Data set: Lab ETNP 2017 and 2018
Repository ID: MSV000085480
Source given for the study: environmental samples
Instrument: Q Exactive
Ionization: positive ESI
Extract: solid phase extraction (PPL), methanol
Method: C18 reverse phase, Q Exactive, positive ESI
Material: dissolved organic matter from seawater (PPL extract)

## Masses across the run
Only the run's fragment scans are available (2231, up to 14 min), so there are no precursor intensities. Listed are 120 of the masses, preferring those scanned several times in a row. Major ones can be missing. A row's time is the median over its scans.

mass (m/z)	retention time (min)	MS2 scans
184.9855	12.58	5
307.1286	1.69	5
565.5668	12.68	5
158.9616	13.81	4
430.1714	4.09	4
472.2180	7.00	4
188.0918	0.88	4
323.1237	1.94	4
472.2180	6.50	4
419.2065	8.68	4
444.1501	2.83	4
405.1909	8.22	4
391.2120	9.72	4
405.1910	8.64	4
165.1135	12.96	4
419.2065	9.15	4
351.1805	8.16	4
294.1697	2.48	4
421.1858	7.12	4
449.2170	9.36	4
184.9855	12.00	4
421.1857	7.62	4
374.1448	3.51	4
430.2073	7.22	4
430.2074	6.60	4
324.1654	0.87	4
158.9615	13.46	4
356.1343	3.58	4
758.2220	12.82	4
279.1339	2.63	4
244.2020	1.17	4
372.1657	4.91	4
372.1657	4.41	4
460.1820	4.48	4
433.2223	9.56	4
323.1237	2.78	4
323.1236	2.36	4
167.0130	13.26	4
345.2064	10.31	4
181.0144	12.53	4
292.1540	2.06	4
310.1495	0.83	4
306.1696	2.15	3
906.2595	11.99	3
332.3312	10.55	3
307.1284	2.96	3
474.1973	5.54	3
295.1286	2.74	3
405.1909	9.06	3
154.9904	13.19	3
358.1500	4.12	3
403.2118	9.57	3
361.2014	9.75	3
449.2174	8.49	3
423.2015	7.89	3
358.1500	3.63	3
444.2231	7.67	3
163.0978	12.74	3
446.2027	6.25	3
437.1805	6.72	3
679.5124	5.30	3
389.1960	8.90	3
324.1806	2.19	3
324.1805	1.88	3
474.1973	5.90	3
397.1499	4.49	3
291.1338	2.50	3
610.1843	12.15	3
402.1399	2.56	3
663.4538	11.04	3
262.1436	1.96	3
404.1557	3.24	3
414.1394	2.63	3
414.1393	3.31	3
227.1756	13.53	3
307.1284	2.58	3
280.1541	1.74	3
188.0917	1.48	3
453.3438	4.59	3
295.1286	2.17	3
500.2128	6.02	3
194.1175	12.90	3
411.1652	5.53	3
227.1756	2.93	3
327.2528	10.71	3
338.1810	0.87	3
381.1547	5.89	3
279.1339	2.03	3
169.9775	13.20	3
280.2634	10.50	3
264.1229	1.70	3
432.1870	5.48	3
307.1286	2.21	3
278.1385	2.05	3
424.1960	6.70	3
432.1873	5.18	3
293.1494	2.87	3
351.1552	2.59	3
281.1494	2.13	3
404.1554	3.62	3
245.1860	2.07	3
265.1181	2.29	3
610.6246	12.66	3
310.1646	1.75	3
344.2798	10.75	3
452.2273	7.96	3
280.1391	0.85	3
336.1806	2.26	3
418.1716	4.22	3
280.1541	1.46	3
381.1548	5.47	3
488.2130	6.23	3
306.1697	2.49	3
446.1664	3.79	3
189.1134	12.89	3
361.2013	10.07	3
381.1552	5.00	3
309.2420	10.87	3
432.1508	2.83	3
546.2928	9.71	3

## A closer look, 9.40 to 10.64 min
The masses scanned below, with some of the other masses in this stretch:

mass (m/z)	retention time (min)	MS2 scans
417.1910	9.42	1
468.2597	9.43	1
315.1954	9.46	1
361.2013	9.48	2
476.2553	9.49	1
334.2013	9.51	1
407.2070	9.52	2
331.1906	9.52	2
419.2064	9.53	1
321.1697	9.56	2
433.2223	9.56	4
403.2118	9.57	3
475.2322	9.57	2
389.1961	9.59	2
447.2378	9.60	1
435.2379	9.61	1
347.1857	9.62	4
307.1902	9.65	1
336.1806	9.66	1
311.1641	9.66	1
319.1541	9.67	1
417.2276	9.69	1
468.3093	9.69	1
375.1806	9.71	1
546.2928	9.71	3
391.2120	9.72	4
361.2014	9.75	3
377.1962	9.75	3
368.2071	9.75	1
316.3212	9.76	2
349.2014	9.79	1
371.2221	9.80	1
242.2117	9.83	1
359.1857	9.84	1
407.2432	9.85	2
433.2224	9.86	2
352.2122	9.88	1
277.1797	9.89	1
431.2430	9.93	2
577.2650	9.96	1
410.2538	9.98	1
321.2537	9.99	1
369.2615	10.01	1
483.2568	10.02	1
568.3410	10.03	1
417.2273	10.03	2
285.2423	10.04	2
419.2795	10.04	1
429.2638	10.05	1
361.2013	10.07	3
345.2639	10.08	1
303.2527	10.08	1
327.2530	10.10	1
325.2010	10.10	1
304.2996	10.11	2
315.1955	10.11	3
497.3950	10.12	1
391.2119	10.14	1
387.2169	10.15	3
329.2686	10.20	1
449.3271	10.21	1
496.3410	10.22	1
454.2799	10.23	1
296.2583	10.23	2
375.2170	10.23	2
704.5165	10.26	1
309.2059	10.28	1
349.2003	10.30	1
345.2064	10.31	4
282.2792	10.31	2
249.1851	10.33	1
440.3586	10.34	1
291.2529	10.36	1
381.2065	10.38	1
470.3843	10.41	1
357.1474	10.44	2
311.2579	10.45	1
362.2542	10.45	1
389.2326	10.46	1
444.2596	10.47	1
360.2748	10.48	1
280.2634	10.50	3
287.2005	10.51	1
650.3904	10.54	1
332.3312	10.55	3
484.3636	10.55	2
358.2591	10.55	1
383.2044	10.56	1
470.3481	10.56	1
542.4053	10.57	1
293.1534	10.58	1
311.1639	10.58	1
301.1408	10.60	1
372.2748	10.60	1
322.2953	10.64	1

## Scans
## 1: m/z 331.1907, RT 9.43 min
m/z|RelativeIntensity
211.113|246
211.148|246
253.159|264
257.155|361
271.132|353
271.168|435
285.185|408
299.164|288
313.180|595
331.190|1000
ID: Composition C20H27O4+; not identified further.
Peaks: 211.113 C15H15O+ loss of C5H12O3; 211.148 C16H19+ loss of C4H8O4; 253.159 C18H21O+ loss of C2H6O3; 257.155 C17H21O2+ loss of C3H6O2; 271.132 C17H19O3+ loss of C3H8O; 285.185 C19H25O2+ loss of CH2O2; 299.164 C19H23O3+ loss of CH4O; 313.180 C20H25O3+ loss of H2O; 331.190 C20H27O4+ (precursor)

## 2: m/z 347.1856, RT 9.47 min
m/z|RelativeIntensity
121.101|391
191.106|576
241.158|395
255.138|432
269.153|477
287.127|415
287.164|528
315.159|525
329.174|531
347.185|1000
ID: Composition C20H27O5+; not identified further.
Peaks: 121.101 C9H13+; 191.106 C12H15O2+ loss of C8H12O3; 241.158 C17H21O+ loss of C3H6O4; 255.138 C17H19O2+ loss of C3H8O3; 269.153 C18H21O2+ loss of C2H6O3; 287.127 C17H19O4+ loss of C3H8O; 287.164 C18H23O3+ loss of C2H4O2; 315.159 C19H23O4+ loss of CH4O; 329.174 C20H25O4+ loss of H2O; 347.185 C20H27O5+ (precursor)

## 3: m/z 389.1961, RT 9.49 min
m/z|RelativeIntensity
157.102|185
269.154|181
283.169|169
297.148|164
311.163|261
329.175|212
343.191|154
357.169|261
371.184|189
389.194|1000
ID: Composition C22H29O6+; not identified further.
Peaks: 157.102 C12H13+; 269.154 C18H21O2+ loss of C4H8O4; 283.169 C19H23O2+ loss of C3H6O4; 297.148 C19H21O3+ loss of C3H8O3; 311.163 C20H23O3+ loss of C2H6O3; 329.175 C20H25O4+ loss of C2H4O2; 343.191 C21H27O4+ loss of CH2O2; 357.169 C21H25O5+ loss of CH4O; 371.184 C22H27O5+ loss of H2O; 389.194 C22H29O6+ (precursor)

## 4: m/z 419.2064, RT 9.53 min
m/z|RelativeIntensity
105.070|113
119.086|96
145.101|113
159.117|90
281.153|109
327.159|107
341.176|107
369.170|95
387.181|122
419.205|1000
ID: Composition C23H31O7+; not identified further.
Peaks: 105.070 C8H9+; 119.086 C9H11+; 145.101 C11H13+; 159.117 C12H15+; 281.153 C19H21O2+ loss of C4H10O5; 327.159 C20H23O4+ loss of C3H8O3; 341.176 C21H25O4+ loss of C2H6O3; 369.170 C22H25O5+; 387.181 C22H27O6+ loss of CH4O; 419.205 C23H31O7+ (precursor)

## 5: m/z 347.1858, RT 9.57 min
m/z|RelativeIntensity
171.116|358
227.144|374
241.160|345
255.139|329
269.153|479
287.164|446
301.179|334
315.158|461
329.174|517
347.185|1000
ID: Composition C20H27O5+; not identified further.
Peaks: 171.116 C13H15+ loss of C7H12O5; 227.144 C16H19O+ loss of C4H8O4; 241.160 C17H21O+ loss of C3H6O4; 255.139 C17H19O2+ loss of C3H8O3; 269.153 C18H21O2+ loss of C2H6O3; 287.164 C18H23O3+ loss of C2H4O2; 301.179 C19H25O3+ loss of CH2O2; 315.158 C19H23O4+ loss of CH4O; 329.174 C20H25O4+ loss of H2O; 347.185 C20H27O5+ (precursor)

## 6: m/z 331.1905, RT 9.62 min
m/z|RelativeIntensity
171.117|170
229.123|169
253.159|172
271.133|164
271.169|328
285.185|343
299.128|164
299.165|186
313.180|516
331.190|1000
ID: Composition C20H27O4+; not identified further.
Peaks: 171.117 C13H15+ loss of C7H12O4; 229.123 C15H17O2+ loss of C5H10O2; 253.159 C18H21O+ loss of C2H6O3; 271.133 C17H19O3+ loss of C3H8O; 271.169 C18H23O2+ loss of C2H4O2; 285.185 C19H25O2+ loss of CH2O2; 299.165 C19H23O3+ loss of CH4O; 313.180 C20H25O3+ loss of H2O; 331.190 C20H27O4+ (precursor)

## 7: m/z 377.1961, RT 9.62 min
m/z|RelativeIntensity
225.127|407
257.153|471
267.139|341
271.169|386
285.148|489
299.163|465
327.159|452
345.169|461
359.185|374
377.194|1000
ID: C21H29O6+; most likely C21H28O6 as [M+H]+. No structure assigned.
Peaks: 225.127 C16H17O+ loss of C5H12O5; 257.153 C17H21O2+ loss of C4H8O4; 267.139 C18H19O2+; 271.169 C18H23O2+ loss of C3H6O4; 285.148 C18H21O3+ loss of C3H8O3; 299.163 C19H23O3+ loss of C2H6O3; 327.159 C20H23O4+; 345.169 C20H25O5+ loss of CH4O; 359.185 C21H27O5+ loss of H2O; 377.194 C21H29O6+ (precursor)

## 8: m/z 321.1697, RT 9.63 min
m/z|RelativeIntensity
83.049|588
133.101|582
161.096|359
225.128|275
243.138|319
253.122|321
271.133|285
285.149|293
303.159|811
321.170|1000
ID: Composition C18H25O5+; not identified further.
Peaks: 83.049 C5H7O+; 133.101 C10H13+ loss of C8H12O5; 161.096 C11H13O+ loss of C7H12O4; 225.128 C16H17O+; 243.138 C16H19O2+ loss of C2H6O3; 253.122 C17H17O2+; 271.133 C17H19O3+; 285.149 C18H21O3+ loss of 2 H2O; 303.159 C18H23O4+ loss of H2O; 321.170 C18H25O5+ (precursor)

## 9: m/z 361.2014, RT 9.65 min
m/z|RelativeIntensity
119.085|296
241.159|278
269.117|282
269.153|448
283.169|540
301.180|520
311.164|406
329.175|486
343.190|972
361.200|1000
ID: Composition C21H29O5+; not identified further.
Peaks: 119.085 C9H11+; 241.159 C17H21O+ loss of C4H8O4; 269.153 C18H21O2+ loss of C3H8O3; 283.169 C19H23O2+ loss of C2H6O3; 301.180 C19H25O3+ loss of C2H4O2; 311.164 C20H23O3+; 329.175 C20H25O4+ loss of CH4O; 343.190 C21H27O4+ loss of H2O; 361.200 C21H29O5+ (precursor)

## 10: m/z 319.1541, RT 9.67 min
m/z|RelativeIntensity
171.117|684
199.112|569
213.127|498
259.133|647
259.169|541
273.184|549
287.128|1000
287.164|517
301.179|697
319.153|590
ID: Composition C18H23O5+; not identified further.
Peaks: 171.117 C13H15+ loss of C5H8O5; 199.112 C14H15O+ loss of C4H8O4; 213.127 C15H17O+ loss of C3H6O4; 259.133 C16H19O3+ loss of C2H4O2; 287.128 C17H19O4+ loss of CH4O; 319.153 C18H23O5+ (precursor)

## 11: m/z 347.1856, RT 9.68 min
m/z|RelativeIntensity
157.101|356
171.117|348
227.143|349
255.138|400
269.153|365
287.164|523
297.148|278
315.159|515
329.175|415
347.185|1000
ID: Composition C20H27O5+; not identified further.
Peaks: 157.101 C12H13+ loss of C8H14O5; 171.117 C13H15+ loss of C7H12O5; 227.143 C16H19O+ loss of C4H8O4; 255.138 C17H19O2+ loss of C3H8O3; 269.153 C18H21O2+ loss of C2H6O3; 287.164 C18H23O3+ loss of C2H4O2; 297.148 C19H21O3+; 315.159 C19H23O4+ loss of CH4O; 329.175 C20H25O4+ loss of H2O; 347.185 C20H27O5+ (precursor)

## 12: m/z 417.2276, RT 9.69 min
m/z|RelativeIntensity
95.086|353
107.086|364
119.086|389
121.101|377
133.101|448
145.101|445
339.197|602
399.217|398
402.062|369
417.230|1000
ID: Composition C24H33O6+; not identified further.
Peaks: 95.086 C7H11+; 107.086 C8H11+; 119.086 C9H11+; 121.101 C9H13+; 133.101 C10H13+; 145.101 C11H13+; 339.197 C22H27O3+ loss of C2H6O3; 399.217 C24H31O5+ loss of H2O; 417.230 C24H33O6+ (precursor)

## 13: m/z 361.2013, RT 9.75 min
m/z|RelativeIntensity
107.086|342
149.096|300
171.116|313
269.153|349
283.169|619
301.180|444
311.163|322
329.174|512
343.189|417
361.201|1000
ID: Composition C21H29O5+; not identified further.
Peaks: 107.086 C8H11+; 149.096 C10H13O+; 171.116 C13H15+ loss of C8H14O5; 269.153 C18H21O2+ loss of C3H8O3; 283.169 C19H23O2+ loss of C2H6O3; 301.180 C19H25O3+ loss of C2H4O2; 311.163 C20H23O3+; 329.174 C20H25O4+ loss of CH4O; 343.189 C21H27O4+ loss of H2O; 361.201 C21H29O5+ (precursor)

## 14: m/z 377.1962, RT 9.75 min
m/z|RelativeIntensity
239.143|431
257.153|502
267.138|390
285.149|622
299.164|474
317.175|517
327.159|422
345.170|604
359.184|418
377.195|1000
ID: C21H29O6+; most likely C21H28O6 as [M+H]+. No structure assigned. Class: Prenol lipids.
Peaks: 239.143 C17H19O+ loss of C4H10O5; 257.153 C17H21O2+ loss of C4H8O4; 267.138 C18H19O2+; 285.149 C18H21O3+ loss of C3H8O3; 299.164 C19H23O3+ loss of C2H6O3; 317.175 C19H25O4+ loss of C2H4O2; 327.159 C20H23O4+; 345.170 C20H25O5+ loss of CH4O; 359.184 C21H27O5+ loss of H2O; 377.195 C21H29O6+ (precursor)

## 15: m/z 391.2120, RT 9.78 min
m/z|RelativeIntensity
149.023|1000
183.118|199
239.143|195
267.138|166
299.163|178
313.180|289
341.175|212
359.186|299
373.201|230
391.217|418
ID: Composition C22H31O6+; not identified further.
Peaks: 149.023 C8H5O3+; 183.118 C14H15+; 239.143 C17H19O+ loss of C5H12O5; 299.163 C19H23O3+ loss of C3H8O3; 313.180 C20H25O3+ loss of C2H6O3; 341.175 C21H25O4+; 359.186 C21H27O5+ loss of CH4O; 373.201 C22H29O5+ loss of H2O

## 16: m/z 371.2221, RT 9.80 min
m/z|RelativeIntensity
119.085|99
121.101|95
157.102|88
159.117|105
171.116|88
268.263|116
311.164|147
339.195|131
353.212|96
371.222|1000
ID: Composition C23H31O4+; not identified further.
Peaks: 119.085 C9H11+; 121.101 C9H13+; 157.102 C12H13+; 159.117 C12H15+; 171.116 C13H15+; 311.164 C20H23O3+ loss of C3H8O; 339.195 C22H27O3+ loss of CH4O; 353.212 C23H29O3+ loss of H2O; 371.222 C23H31O4+ (precursor)

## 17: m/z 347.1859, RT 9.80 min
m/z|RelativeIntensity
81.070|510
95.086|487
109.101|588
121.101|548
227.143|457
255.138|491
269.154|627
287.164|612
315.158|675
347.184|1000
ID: Composition C20H27O5+; not identified further.
Peaks: 81.070 C6H9+; 95.086 C7H11+; 109.101 C8H13+; 121.101 C9H13+; 227.143 C16H19O+ loss of C4H8O4; 255.138 C17H19O2+ loss of C3H8O3; 269.154 C18H21O2+ loss of C2H6O3; 287.164 C18H23O3+ loss of C2H4O2; 315.158 C19H23O4+ loss of CH4O; 347.184 C20H27O5+ (precursor)

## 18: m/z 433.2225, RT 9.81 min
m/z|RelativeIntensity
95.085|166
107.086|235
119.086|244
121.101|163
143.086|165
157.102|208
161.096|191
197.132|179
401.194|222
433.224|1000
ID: Composition C24H33O7+; not identified further.
Peaks: 95.085 C7H11+; 107.086 C8H11+; 119.086 C9H11+; 121.101 C9H13+; 143.086 C11H11+; 157.102 C12H13+; 161.096 C11H13O+; 197.132 C15H17+; 401.194 C23H29O6+ loss of CH4O; 433.224 C24H33O7+ (precursor)

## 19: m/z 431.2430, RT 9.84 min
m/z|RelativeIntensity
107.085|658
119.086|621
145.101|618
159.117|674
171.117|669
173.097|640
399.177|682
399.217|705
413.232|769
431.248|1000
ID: Composition C25H35O6+; not identified further.
Possible structures for C25H34O6 [M+H]+ (probability): COC1(C)OC2C(C)=CCC3C(C(C)C)=CC(=O)OC3(C)CCC(C)=C3OC(=O)C1C32, p=12%; COC(=O)C1C=C2CC(=O)CCC2(C)C2C(OC)CC3(C)C(CCC34CCC(=O)O4)C12, p=7%; COC(=O)C1CC2=CC(=O)CCC2(C)C2(C)C(O)CC3(C)C(CCC34CCC(=O)O4)C12, p=3%; not listed, p=78%
Peaks: 107.085 C8H11+; 119.086 C9H11+; 145.101 C11H13+; 159.117 C12H15+; 171.117 C13H15+; 173.097 C12H13O+; 399.217 C24H31O5+ loss of CH4O; 413.232 C25H33O5+ loss of H2O; 431.248 C25H35O6+ (precursor)

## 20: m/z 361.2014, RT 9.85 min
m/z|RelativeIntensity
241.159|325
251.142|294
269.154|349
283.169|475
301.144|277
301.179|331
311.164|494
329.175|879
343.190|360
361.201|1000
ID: Composition C21H29O5+; not identified further.
Peaks: 241.159 C17H21O+ loss of C4H8O4; 251.142 C18H19O+; 269.154 C18H21O2+ loss of C3H8O3; 283.169 C19H23O2+ loss of C2H6O3; 301.144 C18H21O4+ loss of C3H8O; 301.179 C19H25O3+ loss of C2H4O2; 311.164 C20H23O3+; 329.175 C20H25O4+ loss of CH4O; 343.190 C21H27O4+ loss of H2O; 361.201 C21H29O5+ (precursor)

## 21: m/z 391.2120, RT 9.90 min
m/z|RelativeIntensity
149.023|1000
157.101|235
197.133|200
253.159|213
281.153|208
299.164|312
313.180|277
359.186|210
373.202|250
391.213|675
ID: Composition C22H31O6+; not identified further.
Peaks: 149.023 C8H5O3+; 157.101 C12H13+; 197.133 C15H17+ loss of C7H14O6; 253.159 C18H21O+ loss of C4H10O5; 281.153 C19H21O2+; 299.164 C19H23O3+ loss of C3H8O3; 313.180 C20H25O3+ loss of C2H6O3; 359.186 C21H27O5+ loss of CH4O; 373.202 C22H29O5+ loss of H2O; 391.213 C22H31O6+ (precursor)

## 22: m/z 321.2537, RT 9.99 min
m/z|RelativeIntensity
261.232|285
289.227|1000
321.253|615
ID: C19H33N2O2+; most likely C19H32N2O2 as [M+H]+. No structure assigned.
Peaks: 261.232 C17H29N2+ loss of C2H4O2; 289.227 C18H29N2O+ loss of CH4O; 321.253 C19H33N2O2+ (precursor)

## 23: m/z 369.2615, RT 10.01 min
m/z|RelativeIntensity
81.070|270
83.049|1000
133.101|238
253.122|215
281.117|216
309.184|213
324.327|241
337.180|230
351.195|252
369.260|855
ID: C19H38NaO5+; most likely C19H38O5 as [M+Na]+. No structure assigned. Class: Fatty Acyls. Another ion of the same compound would help confirm this.
Peaks: 81.070 C6H9+; 83.049 C5H7O+; 133.101 C10H13+; 369.260 C19H38NaO5+ (precursor)

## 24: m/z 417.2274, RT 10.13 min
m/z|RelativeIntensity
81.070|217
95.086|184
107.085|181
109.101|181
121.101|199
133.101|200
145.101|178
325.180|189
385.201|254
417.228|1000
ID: Composition C24H33O6+; not identified further.
Possible structures for C24H32O6 [M+H]+ (probability): Okilactomycin, C=C1C(=O)C2(C)C(=O)OC34CC(C)C(C(=O)O)=CC3CCCC(C)CC(C)C1OC24, p=6%; COC(=O)C1CC2=CC(=O)CCC2(C)C2C(O)CC3(C)C(CCC34CCC(=O)O4)C12, p=6%; C=C1CC23CC1(CC)CCC2C12CCC(OC(C)=O)C(C)(C(=O)O1)C2C3C(=O)OC, p=4%; not listed, p=84%
Peaks: 81.070 C6H9+; 95.086 C7H11+; 107.085 C8H11+; 109.101 C8H13+; 121.101 C9H13+; 133.101 C10H13+; 145.101 C11H13+; 325.180 C21H25O3+ loss of C3H8O3; 385.201 C23H29O5+ loss of CH4O; 417.228 C24H33O6+ (precursor)

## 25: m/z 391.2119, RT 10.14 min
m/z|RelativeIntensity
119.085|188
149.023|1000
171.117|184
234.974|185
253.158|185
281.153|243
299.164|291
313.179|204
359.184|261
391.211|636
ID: Composition C22H31O6+; not identified further.
Peaks: 119.085 C9H11+; 149.023 C8H5O3+; 171.117 C13H15+; 253.158 C18H21O+ loss of C4H10O5; 281.153 C19H21O2+; 299.164 C19H23O3+ loss of C3H8O3; 313.179 C20H25O3+ loss of C2H6O3; 359.184 C21H27O5+ loss of CH4O; 391.211 C22H31O6+ (precursor)

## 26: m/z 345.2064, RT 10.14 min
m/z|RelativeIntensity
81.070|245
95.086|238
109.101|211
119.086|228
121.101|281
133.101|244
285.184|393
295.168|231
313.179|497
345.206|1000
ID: Composition C21H29O4+; not identified further.
Peaks: 81.070 C6H9+; 95.086 C7H11+; 109.101 C8H13+; 119.086 C9H11+; 121.101 C9H13+; 133.101 C10H13+; 285.184 C19H25O2+ loss of C2H4O2; 295.168 C20H23O2+; 313.179 C20H25O3+ loss of CH4O; 345.206 C21H29O4+ (precursor)

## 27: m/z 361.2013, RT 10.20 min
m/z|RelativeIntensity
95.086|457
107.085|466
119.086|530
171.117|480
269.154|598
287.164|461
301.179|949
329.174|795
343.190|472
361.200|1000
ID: Composition C21H29O5+; not identified further.
Peaks: 95.086 C7H11+; 107.085 C8H11+; 119.086 C9H11+; 171.117 C13H15+ loss of C8H14O5; 269.154 C18H21O2+ loss of C3H8O3; 287.164 C18H23O3+ loss of C3H6O2; 301.179 C19H25O3+ loss of C2H4O2; 329.174 C20H25O4+ loss of CH4O; 343.190 C21H27O4+ loss of H2O; 361.200 C21H29O5+ (precursor)

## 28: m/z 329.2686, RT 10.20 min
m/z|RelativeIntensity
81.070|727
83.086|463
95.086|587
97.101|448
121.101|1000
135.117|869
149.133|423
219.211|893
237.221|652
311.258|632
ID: Composition C19H37O4+; not identified further.
Peaks: 81.070 C6H9+; 83.086 C6H11+; 95.086 C7H11+; 97.101 C7H13+; 121.101 C9H13+; 135.117 C10H15+; 149.133 C11H17+; 219.211 C16H27+; 237.221 C16H29O+ loss of C3H8O3; 311.258 C19H35O3+ loss of H2O

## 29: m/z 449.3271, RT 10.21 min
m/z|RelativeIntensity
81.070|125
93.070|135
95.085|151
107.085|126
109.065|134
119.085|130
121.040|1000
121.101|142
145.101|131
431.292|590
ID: Small ions: 145.101 C11H13+, 121.101 C9H13+, 119.085 C9H11+, 109.065 C7H9O+, 107.085 C8H11+, 95.085 C7H11+, 93.070 C7H9+, 81.070 C6H9+. Ranked ion formulas (unconfirmed): C28H41N4O+ 0.20. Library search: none.

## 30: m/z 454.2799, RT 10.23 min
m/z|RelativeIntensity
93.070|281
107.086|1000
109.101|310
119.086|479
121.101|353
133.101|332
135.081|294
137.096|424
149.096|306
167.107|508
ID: C24H40NO7+; most likely C24H36O7 as [M+NH4]+. No structure assigned.
Peaks: 93.070 C7H9+; 107.086 C8H11+; 109.101 C8H13+; 119.086 C9H11+; 121.101 C9H13+; 133.101 C10H13+; 135.081 C9H11O+; 137.096 C9H13O+; 149.096 C10H13O+; 167.107 C10H15O2+

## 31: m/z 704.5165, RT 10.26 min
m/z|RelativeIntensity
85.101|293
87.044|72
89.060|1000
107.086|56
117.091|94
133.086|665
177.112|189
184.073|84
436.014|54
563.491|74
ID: Composition C34H74NO13+; not identified further. Class: Organooxygen compounds.
Peaks: 85.101 C6H13+; 87.044 C4H7O2+; 89.060 C4H9O2+; 107.086 C8H11+; 117.091 C6H13O2+; 133.086 C6H13O3+; 177.112 C8H17O4+

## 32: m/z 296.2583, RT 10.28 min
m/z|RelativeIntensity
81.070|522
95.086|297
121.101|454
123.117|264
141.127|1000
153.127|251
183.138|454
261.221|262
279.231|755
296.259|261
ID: Composition C18H34NO2+; not identified further.
Peaks: 81.070 C6H9+; 95.086 C7H11+; 121.101 C9H13+ loss of C9H21NO2; 123.117 C9H15+ loss of C9H19NO2; 141.127 C9H17O+ loss of C9H17NO; 153.127 C10H17O+ loss of C8H17NO; 183.138 C11H19O2+ loss of C7H15N; 261.221 C18H29O+ loss of H2O + NH3; 279.231 C18H31O2+ loss of NH3; 296.259 C18H34NO2+ (precursor)

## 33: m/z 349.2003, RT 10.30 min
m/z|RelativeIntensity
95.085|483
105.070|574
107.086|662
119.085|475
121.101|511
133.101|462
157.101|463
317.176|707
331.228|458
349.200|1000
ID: Composition C20H29O5+; not identified further.
Peaks: 95.085 C7H11+; 105.070 C8H9+; 107.086 C8H11+; 119.085 C9H11+; 121.101 C9H13+; 133.101 C10H13+; 157.101 C12H13+ loss of C8H16O5; 317.176 C19H25O4+ loss of CH4O; 349.200 C20H29O5+ (precursor)

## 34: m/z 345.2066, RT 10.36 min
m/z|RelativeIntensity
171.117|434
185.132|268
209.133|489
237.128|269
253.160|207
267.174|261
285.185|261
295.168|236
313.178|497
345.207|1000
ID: Composition C21H29O4+; not identified further.
Peaks: 171.117 C13H15+ loss of C8H14O4; 185.132 C14H17+ loss of C7H12O4; 209.133 C16H17+ loss of C5H12O4; 267.174 C19H23O+ loss of C2H6O3; 285.185 C19H25O2+ loss of C2H4O2; 295.168 C20H23O2+; 313.178 C20H25O3+ loss of CH4O; 345.207 C21H29O4+ (precursor)

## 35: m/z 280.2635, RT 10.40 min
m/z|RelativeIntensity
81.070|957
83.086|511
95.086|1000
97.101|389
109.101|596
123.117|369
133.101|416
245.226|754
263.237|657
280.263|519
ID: Composition C18H34NO+; not identified further. Class: Fatty Acyls.
Peaks: 81.070 C6H9+ loss of C12H25NO; 83.086 C6H11+ loss of C12H23NO; 95.086 C7H11+ loss of C11H23NO; 97.101 C7H13+ loss of C11H21NO; 109.101 C8H13+ loss of C10H21NO; 123.117 C9H15+ loss of C9H19NO; 133.101 C10H13+; 245.226 C18H29+ loss of H2O + NH3; 263.237 C18H31O+ loss of NH3; 280.263 C18H34NO+ (precursor)

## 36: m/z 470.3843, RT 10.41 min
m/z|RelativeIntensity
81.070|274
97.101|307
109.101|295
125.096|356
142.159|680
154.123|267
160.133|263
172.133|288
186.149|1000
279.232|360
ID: Ion formula probably C27H52NO5+.
Peaks: 81.070 C6H9+; 97.101 C7H13+; 109.101 C8H13+; 125.096 C8H13O+; 142.159 C9H20N+; 154.123 C9H16NO+; 160.133 C8H18NO2+; 172.133 C9H18NO2+; 186.149 C10H20NO2+; 279.232 C18H31O2+ loss of C9H21NO3

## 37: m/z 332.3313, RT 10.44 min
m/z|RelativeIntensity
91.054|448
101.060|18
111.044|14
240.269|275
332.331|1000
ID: Benzyl-dimethyl-tetradecylammonium, CCCCCCCCCCCCCC[N+](C)(C)Cc1ccccc1 or a close isomer (C23H42N, [M]+). Class: Benzene and substituted derivatives.
Peaks: 91.054 C7H7+; 240.269 C16H34N+ loss of C7H8; 332.331 C23H42N+ (precursor)

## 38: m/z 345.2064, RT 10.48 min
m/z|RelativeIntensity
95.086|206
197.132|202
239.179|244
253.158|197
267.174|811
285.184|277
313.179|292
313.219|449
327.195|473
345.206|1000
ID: Composition C21H29O4+; not identified further.
Peaks: 95.086 C7H11+; 197.132 C15H17+ loss of C6H12O4; 239.179 C18H23+ loss of C3H6O4; 253.158 C18H21O+ loss of C3H8O3; 267.174 C19H23O+ loss of C2H6O3; 285.184 C19H25O2+ loss of C2H4O2; 313.179 C20H25O3+ loss of CH4O; 327.195 C21H27O3+ loss of H2O; 345.206 C21H29O4+ (precursor)

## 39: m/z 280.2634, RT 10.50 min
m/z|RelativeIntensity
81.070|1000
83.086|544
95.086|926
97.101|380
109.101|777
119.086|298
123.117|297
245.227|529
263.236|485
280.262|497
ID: Composition C18H34NO+; not identified further.
Peaks: 81.070 C6H9+ loss of C12H25NO; 83.086 C6H11+ loss of C12H23NO; 95.086 C7H11+ loss of C11H23NO; 97.101 C7H13+ loss of C11H21NO; 109.101 C8H13+ loss of C10H21NO; 119.086 C9H11+; 123.117 C9H15+ loss of C9H19NO; 245.227 C18H29+ loss of H2O + NH3; 263.236 C18H31O+ loss of NH3; 280.262 C18H34NO+ (precursor)

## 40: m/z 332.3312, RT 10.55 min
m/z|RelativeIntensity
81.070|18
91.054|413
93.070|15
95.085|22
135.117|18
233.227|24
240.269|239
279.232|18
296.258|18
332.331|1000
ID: Benzyl-dimethyl-tetradecylammonium, CCCCCCCCCCCCCC[N+](C)(C)Cc1ccccc1 or a close isomer (C23H42N, [M]+). Class: Benzene and substituted derivatives.
Peaks: 81.070 C6H9+; 91.054 C7H7+; 95.085 C7H11+; 135.117 C10H15+ loss of C13H27N; 233.227 C17H29+ loss of C6H13N; 240.269 C16H34N+ loss of C7H8; 332.331 C23H42N+ (precursor)

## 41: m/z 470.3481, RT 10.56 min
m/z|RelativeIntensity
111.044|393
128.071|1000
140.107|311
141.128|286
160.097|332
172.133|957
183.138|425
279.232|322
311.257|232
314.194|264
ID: Ion formula probably C26H48NO6+.
Possible structures (probability): CCCCCCCCCCCCCC(O)CC1CC(O)CC2(CC3OC(=O)C=CC3O2)O1 as [M+NH4]+, p=10%; O=CCCC(CC(=O)O)NC(=O)CCCCCCCCCCCCCCCCCCC(=O)O as [M+H]+, p=4%; not listed, p=86%
Peaks: 111.044 C6H7O2+; 128.071 C6H10NO2+; 140.107 C8H14NO+; 141.128 C9H17O+; 160.097 C7H14NO3+; 172.133 C9H18NO2+; 183.138 C11H19O2+; 279.232 C18H31O2+ loss of C8H17NO4; 311.257 C19H35O3+ loss of C7H13NO3

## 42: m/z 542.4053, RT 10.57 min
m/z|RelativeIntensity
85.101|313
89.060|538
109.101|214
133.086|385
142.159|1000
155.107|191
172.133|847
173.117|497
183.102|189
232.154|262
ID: Ranked ion formulas (unconfirmed): C30H56NO7+ 0.86. Assuming C30H56NO7+: assigned product ions: 232.154 C11H22NO4+, 183.102 C10H15O3+, 173.117 C9H17O3+, 172.133 C9H18NO2+, 155.107 C9H15O2+, 142.159 C9H20N+, 109.101 C8H13+, 85.101 C6H13+. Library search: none.

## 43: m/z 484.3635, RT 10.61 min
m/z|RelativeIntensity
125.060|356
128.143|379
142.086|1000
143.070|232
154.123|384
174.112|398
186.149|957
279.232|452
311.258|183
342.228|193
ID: Composition C27H50NO6+; not identified further.
Peaks: 125.060 C7H9O2+; 128.143 C8H18N+; 142.086 C7H12NO2+; 143.070 C7H11O3+; 154.123 C9H16NO+; 174.112 C8H16NO3+; 186.149 C10H20NO2+; 279.232 C18H31O2+; 311.258 C19H35O3+ loss of C8H15NO3; 342.228 C18H32NO5+ loss of C9H18O

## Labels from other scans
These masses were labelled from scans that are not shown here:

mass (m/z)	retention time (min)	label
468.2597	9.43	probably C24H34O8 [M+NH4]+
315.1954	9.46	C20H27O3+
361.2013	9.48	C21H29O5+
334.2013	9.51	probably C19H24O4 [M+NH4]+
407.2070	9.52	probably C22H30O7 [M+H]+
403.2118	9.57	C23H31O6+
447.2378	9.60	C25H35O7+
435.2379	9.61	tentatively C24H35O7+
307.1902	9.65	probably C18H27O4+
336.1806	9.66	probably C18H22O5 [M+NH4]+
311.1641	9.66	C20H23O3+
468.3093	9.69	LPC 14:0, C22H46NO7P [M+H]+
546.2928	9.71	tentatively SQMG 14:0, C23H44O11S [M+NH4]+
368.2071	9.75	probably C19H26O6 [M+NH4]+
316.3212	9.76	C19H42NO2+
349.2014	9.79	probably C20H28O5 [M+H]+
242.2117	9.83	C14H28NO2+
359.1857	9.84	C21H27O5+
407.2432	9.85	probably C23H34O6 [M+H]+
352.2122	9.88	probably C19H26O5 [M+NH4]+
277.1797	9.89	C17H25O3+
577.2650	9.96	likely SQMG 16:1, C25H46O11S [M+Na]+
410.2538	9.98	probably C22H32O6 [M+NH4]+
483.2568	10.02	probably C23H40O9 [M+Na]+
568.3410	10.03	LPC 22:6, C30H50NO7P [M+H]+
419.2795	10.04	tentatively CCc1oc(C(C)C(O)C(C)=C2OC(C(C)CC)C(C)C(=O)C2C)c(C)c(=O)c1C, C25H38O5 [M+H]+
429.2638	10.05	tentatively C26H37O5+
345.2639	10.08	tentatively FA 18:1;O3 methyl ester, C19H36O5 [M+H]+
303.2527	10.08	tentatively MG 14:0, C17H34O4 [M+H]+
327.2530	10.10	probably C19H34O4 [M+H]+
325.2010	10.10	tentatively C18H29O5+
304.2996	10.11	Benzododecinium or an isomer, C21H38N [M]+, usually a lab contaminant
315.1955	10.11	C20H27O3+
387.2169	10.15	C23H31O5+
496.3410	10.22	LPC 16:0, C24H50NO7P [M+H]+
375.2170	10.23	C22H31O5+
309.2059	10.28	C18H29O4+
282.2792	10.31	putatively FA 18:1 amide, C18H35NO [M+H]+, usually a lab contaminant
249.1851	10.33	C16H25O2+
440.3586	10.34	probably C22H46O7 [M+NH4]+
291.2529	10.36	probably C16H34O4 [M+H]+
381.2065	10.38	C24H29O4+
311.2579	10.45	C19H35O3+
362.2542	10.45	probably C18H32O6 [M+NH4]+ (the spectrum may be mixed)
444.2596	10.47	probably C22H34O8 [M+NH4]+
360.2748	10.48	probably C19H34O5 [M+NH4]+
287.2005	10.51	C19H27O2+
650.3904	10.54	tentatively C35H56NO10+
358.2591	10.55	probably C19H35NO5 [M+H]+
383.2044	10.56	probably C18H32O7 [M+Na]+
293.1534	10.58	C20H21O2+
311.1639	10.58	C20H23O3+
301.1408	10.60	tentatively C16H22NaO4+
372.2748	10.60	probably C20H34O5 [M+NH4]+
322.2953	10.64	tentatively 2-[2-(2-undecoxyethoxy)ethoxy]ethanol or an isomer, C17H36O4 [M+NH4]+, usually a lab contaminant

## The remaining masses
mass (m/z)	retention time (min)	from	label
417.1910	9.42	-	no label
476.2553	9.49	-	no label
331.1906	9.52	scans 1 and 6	C20H27O4+
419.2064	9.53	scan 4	C23H31O7+
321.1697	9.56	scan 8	C18H25O5+
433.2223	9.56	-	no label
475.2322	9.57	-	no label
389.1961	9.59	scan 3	C22H29O6+
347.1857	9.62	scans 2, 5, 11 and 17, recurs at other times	C20H27O5+ (perhaps background, or a peak's tail)
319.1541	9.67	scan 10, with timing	probably [M+H]+ of the molecule that gives 336.1806 (C18H22O5)
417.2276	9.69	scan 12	C24H33O6+
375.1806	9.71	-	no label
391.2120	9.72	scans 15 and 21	C22H31O6+
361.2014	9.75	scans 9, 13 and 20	C21H29O5+
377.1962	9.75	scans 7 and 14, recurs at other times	probably C21H28O6 [M+H]+ (perhaps background, or a peak's tail)
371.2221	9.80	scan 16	C23H31O4+
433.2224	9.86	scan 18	C24H33O7+
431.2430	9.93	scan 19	C25H35O6+
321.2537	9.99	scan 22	probably C19H32N2O2 [M+H]+
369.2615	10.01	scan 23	probably C19H38O5 [M+Na]+
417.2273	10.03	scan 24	C24H33O6+
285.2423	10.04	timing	probably [M+H-H2O]+ of the molecule that gives 303.2527 (tentatively MG 14:0)
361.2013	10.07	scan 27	C21H29O5+
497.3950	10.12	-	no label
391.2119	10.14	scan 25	C22H31O6+
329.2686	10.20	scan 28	C19H37O4+
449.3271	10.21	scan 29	no label
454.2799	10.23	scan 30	probably C24H36O7 [M+NH4]+
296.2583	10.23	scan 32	C18H34NO2+
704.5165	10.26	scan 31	C34H74NO13+
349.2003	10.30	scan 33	C20H29O5+
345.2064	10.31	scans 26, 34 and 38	C21H29O4+
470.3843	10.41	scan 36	tentatively C27H52NO5+
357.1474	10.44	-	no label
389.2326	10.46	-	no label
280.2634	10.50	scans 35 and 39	C18H34NO+
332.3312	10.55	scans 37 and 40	Benzyl-dimethyl-tetradecylammonium or an isomer, C23H42N [M]+, usually a lab contaminant
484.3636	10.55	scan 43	C27H50NO6+
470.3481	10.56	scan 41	tentatively C26H48NO6+
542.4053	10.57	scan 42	no label

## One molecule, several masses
- At 9.66 min, 2 masses probably come from one molecule, C18H22O5: 336.1806 [M+NH4]+ and 319.1541 [M+H]+.
- At 10.08 min, 2 masses probably come from one molecule, tentatively MG 14:0 (C17H34O4): 303.2527 [M+H]+ and 285.2423 [M+H-H2O]+.